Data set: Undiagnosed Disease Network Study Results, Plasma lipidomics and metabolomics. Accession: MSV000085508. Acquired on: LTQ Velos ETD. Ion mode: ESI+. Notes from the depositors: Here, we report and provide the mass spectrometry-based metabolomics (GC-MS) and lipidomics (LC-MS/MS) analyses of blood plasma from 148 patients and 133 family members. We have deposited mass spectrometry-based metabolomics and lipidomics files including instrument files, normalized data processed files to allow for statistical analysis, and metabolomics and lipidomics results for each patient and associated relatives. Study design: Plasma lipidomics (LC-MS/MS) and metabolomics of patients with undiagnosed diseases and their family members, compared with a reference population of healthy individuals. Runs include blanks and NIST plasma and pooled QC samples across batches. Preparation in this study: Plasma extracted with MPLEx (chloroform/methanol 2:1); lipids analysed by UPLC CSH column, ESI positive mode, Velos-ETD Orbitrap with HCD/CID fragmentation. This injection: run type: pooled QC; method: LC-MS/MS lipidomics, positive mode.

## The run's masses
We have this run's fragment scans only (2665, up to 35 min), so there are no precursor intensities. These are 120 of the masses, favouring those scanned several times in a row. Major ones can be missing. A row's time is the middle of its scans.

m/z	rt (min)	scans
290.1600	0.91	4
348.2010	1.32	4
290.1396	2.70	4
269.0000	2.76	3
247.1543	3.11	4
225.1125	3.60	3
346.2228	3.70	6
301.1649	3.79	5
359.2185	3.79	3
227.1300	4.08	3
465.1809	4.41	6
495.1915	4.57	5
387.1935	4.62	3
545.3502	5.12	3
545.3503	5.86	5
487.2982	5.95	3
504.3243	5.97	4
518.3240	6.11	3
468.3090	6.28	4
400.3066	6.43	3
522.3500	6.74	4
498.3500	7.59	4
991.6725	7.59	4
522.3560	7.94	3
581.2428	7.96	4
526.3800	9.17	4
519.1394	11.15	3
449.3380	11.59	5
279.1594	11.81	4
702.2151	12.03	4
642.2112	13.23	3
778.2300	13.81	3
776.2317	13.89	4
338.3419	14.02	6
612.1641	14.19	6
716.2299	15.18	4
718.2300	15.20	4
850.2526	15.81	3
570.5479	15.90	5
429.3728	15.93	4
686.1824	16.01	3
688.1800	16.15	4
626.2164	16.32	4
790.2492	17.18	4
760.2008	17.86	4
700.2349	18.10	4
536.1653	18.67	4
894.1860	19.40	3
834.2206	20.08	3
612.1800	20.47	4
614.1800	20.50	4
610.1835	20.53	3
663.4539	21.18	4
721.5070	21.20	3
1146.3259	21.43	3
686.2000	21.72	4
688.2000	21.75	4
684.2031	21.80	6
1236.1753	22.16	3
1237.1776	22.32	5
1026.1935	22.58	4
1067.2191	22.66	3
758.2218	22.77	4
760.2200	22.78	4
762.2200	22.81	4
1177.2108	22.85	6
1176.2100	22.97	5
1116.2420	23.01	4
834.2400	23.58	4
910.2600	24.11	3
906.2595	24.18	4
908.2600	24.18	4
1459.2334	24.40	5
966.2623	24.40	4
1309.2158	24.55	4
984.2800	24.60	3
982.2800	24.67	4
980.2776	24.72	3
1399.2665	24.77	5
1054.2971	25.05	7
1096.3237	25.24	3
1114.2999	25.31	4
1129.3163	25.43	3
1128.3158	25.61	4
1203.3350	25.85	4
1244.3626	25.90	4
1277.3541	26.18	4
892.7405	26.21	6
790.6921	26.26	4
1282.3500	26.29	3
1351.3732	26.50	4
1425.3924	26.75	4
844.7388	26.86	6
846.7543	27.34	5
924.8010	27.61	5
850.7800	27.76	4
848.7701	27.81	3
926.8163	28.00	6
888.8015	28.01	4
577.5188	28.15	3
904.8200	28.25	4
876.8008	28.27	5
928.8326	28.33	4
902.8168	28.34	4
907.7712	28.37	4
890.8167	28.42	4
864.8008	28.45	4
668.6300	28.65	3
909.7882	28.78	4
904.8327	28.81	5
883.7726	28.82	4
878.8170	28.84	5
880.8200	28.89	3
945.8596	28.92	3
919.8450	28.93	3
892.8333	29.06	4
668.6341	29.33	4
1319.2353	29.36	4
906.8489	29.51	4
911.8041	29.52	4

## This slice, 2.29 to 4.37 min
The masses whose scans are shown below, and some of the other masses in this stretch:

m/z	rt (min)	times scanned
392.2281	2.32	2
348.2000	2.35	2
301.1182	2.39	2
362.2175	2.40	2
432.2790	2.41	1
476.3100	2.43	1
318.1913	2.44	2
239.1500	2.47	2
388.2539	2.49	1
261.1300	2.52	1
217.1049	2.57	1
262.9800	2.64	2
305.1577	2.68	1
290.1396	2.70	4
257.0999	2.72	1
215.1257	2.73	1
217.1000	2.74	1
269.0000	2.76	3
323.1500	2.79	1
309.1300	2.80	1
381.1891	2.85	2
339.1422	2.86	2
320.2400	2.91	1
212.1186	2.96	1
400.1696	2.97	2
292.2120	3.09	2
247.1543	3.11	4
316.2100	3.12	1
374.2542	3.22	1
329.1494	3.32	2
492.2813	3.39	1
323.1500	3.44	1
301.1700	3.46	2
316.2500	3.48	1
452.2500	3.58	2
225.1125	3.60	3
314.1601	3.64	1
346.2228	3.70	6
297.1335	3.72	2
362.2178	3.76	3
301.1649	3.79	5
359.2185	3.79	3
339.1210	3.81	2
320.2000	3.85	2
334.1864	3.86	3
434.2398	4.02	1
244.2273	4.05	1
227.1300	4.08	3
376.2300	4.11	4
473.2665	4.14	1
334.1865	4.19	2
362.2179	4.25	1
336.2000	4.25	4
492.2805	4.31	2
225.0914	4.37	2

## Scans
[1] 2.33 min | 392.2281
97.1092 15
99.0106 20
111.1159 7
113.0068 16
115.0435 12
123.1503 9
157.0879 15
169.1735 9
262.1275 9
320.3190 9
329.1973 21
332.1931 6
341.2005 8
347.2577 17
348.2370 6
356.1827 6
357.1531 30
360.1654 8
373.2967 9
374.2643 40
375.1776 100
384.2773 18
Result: Best ion formula, uncertain: C18H34NO8+. A better scan would help confirm this. Much of the strong signal is not assigned to this ion.

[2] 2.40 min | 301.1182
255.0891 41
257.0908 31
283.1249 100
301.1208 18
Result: Composition C16H17N2O4+; not identified further. A better scan would help confirm this.

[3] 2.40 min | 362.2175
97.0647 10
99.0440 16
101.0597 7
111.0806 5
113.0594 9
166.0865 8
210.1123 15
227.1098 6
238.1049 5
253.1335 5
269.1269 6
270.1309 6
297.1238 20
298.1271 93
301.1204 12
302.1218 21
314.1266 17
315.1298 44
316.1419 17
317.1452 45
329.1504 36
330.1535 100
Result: Composition C17H32NO7+; not identified further. A better scan would help confirm this. Much of the strong signal is not assigned to this ion.

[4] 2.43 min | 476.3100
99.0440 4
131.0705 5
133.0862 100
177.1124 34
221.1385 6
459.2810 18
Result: [M+NH4]+ of C20H42O11, probably decaethylene glycol, OCCOCCOCCOCCOCCOCCOCCOCCOCCOCCO. Estimated probability 0.86. Likely class: Organooxygen compounds.
Structure candidates for C20H42O11 [M+NH4]+, most likely first: decaethylene glycol, OCCOCCOCCOCCOCCOCCOCCOCCOCCOCCO: 0.86; none of these: 0.14
Peaks: 99.0440: C5H7O2+; 131.0705: C6H11O3+; 133.0862: C6H13O3+ (piece *CCOCCOCCO); 177.1124: C8H17O4+ (piece *CCOCCOCCOCCO); 221.1385: C10H21O5+ (piece *CCOCCOCCOCCOCCO); 459.2810: C20H43O11+ (NH3 lost)

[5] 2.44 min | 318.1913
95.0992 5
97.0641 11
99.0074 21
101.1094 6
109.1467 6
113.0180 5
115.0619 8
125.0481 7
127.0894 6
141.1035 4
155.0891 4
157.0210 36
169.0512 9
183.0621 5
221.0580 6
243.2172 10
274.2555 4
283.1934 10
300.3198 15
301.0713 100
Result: Composition C15H28NO6+; not identified further. A better scan would help confirm this. Much of the strong signal is not assigned to this ion.

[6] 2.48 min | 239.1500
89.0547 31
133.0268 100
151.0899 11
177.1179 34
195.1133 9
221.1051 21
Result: Composition C10H23O6+; not identified further. A better scan would help confirm this. Much of the strong signal is not assigned to this ion.

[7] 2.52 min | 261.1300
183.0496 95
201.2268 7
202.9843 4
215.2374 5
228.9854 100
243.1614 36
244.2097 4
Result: Best ion formula, uncertain: C10H22NaO6+. This ion alone may not settle the call.

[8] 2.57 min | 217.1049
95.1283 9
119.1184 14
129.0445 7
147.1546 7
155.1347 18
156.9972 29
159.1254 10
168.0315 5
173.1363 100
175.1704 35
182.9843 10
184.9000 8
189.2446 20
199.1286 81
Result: Unknown.

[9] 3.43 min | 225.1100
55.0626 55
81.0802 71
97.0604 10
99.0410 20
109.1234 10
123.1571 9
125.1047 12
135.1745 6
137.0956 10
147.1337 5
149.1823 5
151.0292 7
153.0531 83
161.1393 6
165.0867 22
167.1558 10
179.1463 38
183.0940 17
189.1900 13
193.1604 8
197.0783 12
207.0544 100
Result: Losses from the precursor: C2H4 to 197.0783. Small ions: 161.1393 C6H17N4O+.

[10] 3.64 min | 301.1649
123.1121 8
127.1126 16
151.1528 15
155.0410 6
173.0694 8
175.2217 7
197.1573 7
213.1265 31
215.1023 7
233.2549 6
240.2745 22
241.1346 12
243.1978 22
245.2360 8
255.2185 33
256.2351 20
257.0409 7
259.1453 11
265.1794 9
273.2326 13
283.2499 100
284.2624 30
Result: Small ions: 127.1126 C8H15O+.

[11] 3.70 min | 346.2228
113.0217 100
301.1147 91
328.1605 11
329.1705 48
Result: Composition C17H32NO6+; not identified further. A better scan would help confirm this. Much of the strong signal is not assigned to this ion.

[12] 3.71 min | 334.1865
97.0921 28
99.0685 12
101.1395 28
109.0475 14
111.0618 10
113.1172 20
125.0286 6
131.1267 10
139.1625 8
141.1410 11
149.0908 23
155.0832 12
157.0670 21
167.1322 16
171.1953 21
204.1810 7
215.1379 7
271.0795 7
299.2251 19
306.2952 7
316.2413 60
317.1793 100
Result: Composition C15H28NO7+; not identified further. A better scan would help confirm this. Much of the strong signal is not assigned to this ion.

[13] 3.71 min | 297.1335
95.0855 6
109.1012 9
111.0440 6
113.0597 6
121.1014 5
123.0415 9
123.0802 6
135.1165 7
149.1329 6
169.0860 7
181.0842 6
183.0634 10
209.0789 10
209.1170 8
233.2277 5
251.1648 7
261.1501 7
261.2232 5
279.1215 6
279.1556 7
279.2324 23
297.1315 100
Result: Losses from the precursor: C6H8O6 to 121.1014. Small ions: 149.1329 C11H17+, 135.1165 C10H15+, 121.1014 C9H13+, 109.1012 C8H13+, 95.0855 C7H11+.

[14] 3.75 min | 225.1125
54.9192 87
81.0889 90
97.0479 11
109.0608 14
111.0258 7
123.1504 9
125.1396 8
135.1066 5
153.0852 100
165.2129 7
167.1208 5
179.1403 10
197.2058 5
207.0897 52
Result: Composition C12H17O4+; not identified further. A better scan would help confirm this. Much of the strong signal is not assigned to this ion.

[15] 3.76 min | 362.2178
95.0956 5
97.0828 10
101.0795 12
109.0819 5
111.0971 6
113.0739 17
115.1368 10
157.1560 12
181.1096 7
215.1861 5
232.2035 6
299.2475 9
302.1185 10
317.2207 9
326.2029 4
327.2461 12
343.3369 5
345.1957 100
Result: Composition C17H32NO7+; not identified further. A better scan would help confirm this.

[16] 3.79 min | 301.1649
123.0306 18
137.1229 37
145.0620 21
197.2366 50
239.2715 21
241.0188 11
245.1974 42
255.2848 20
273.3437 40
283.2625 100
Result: Best ion formula, uncertain: C15H25O6+. This ion alone may not settle the call.

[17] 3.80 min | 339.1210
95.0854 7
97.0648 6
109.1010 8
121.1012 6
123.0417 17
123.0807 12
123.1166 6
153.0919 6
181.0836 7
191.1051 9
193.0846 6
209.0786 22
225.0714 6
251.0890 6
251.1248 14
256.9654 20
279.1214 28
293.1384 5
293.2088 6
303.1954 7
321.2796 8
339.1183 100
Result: Small ions: 153.0919 C9H13O2+, 123.1166 C9H15+, 123.0807 C8H11O+, 121.1012 C9H13+, 109.1010 C8H13+, 95.0854 C7H11+.

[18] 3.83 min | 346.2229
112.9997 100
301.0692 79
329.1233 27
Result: Composition C17H32NO6+; not identified further. A better scan would help confirm this. Much of the strong signal is not assigned to this ion.

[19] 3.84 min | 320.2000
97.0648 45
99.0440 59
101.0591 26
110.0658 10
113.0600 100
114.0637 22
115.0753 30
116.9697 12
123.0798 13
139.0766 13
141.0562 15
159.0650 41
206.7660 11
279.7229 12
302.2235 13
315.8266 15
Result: Formula candidates: C15H31NO4P+, score 0.10. Small ions: 113.0600 C6H9O2+.

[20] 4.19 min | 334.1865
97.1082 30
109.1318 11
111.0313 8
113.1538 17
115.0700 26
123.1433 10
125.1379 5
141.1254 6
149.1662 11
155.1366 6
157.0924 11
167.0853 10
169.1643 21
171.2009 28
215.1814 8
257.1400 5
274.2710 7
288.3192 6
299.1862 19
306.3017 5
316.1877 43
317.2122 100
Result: Composition C15H28NO7+; not identified further. A better scan would help confirm this. Much of the strong signal is not assigned to this ion.

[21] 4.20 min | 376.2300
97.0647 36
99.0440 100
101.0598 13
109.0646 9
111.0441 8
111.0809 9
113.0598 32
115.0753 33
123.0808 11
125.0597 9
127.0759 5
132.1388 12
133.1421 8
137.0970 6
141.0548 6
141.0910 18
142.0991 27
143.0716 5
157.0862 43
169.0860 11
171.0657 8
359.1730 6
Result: Formula candidates: C16H35NNaO7+, score 0.72. Top candidate: [M+Na]+ of C16H35NO7. Assuming C16H35NNaO7+: peaks explained: 171.0657 C8H11O4+, 169.0860 C9H13O3+, 157.0862 C8H13O3+, 141.0910 C8H13O2+, 141.0548 C7H9O3+, 137.0970 C9H13O+, 132.1388 C7H18NO+, 127.0759 C7H11O2+, 125.0597 C7H9O2+, 123.0808 C8H11O+, 115.0753 C6H11O2+, 113.0598 C6H9O2+, 111.0809 C7H11O+, 111.0441 C6H7O2+, 109.0646 C7H9O+, 101.0598 C5H9O2+, 99.0440 C5H7O2+, 97.0647 C6H9O+.

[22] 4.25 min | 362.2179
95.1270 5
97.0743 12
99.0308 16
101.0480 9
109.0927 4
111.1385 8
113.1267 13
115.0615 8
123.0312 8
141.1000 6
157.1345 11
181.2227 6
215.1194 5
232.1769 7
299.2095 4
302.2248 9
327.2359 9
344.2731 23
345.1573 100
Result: Composition C17H32NO7+; not identified further. A better scan would help confirm this. Much of the strong signal is not assigned to this ion.

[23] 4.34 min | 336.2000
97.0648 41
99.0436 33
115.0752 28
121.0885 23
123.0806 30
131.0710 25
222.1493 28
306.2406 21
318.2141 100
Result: Best ion formula, uncertain: C15H30NO7+. This ion alone may not settle the call. Estimated probability 0.61.
Peaks: 97.0648: C6H9O+; 99.0436: C5H7O2+; 115.0752: C6H11O2+; 121.0885: C8H11N+•; 123.0806: C8H11O+; 131.0710: C6H11O3+; 222.1493: C13H20NO2+

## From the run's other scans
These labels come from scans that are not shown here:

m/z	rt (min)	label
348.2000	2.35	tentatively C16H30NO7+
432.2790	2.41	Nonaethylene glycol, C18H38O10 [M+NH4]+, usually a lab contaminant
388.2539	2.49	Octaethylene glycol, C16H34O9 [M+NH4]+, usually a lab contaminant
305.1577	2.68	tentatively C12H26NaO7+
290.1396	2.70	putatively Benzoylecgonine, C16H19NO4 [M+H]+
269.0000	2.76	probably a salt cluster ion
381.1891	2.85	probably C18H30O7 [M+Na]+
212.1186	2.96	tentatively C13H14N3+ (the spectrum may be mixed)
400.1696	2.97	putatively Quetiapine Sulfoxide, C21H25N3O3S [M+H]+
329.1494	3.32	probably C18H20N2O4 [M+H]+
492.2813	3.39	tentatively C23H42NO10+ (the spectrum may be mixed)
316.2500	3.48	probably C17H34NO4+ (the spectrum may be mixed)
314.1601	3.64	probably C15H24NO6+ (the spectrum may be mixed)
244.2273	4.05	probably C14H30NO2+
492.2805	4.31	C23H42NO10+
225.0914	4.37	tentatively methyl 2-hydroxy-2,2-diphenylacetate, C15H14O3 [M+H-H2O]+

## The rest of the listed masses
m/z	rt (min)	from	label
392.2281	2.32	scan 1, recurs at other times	tentatively C18H34NO8+ (the spectrum may be mixed) (perhaps background, or a peak's tail)
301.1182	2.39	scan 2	probably C16H17N2O4+
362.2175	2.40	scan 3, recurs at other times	probably C17H32NO7+ (the spectrum may be mixed) (perhaps background, or a peak's tail)
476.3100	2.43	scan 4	likely decaethylene glycol, C20H42O11 [M+NH4]+, usually a lab contaminant
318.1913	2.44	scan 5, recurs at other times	probably C15H28NO6+ (the spectrum may be mixed) (perhaps background, or a peak's tail)
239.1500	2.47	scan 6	probably C10H23O6+ (the spectrum may be mixed)
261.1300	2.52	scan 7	tentatively C10H22NaO6+
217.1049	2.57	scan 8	unlabelled
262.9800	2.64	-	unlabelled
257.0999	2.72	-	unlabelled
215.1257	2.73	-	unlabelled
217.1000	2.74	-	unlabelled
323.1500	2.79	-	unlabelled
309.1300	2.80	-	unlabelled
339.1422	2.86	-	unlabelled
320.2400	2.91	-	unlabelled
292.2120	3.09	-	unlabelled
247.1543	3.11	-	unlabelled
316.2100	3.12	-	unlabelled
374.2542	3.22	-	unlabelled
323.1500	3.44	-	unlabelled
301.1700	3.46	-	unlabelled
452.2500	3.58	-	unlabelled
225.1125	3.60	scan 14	probably C12H17O4+ (the spectrum may be mixed)
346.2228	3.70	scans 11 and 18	probably C17H32NO6+ (the spectrum may be mixed)
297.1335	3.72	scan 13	unlabelled
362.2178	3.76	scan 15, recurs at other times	probably C17H32NO7+ (perhaps background, or a peak's tail)
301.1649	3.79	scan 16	tentatively C15H25O6+
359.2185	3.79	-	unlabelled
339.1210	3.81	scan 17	unlabelled
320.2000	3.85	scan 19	unlabelled
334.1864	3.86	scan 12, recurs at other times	probably C15H28NO7+ (the spectrum may be mixed) (perhaps background, or a peak's tail)
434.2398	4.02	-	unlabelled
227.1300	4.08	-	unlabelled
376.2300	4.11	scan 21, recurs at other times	unlabelled (perhaps background, or a peak's tail)
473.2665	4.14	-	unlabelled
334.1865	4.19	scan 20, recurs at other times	probably C15H28NO7+ (the spectrum may be mixed) (perhaps background, or a peak's tail)
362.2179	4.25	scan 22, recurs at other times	probably C17H32NO7+ (the spectrum may be mixed) (perhaps background, or a peak's tail)
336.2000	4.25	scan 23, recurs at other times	tentatively C15H30NO7+ (perhaps background, or a peak's tail)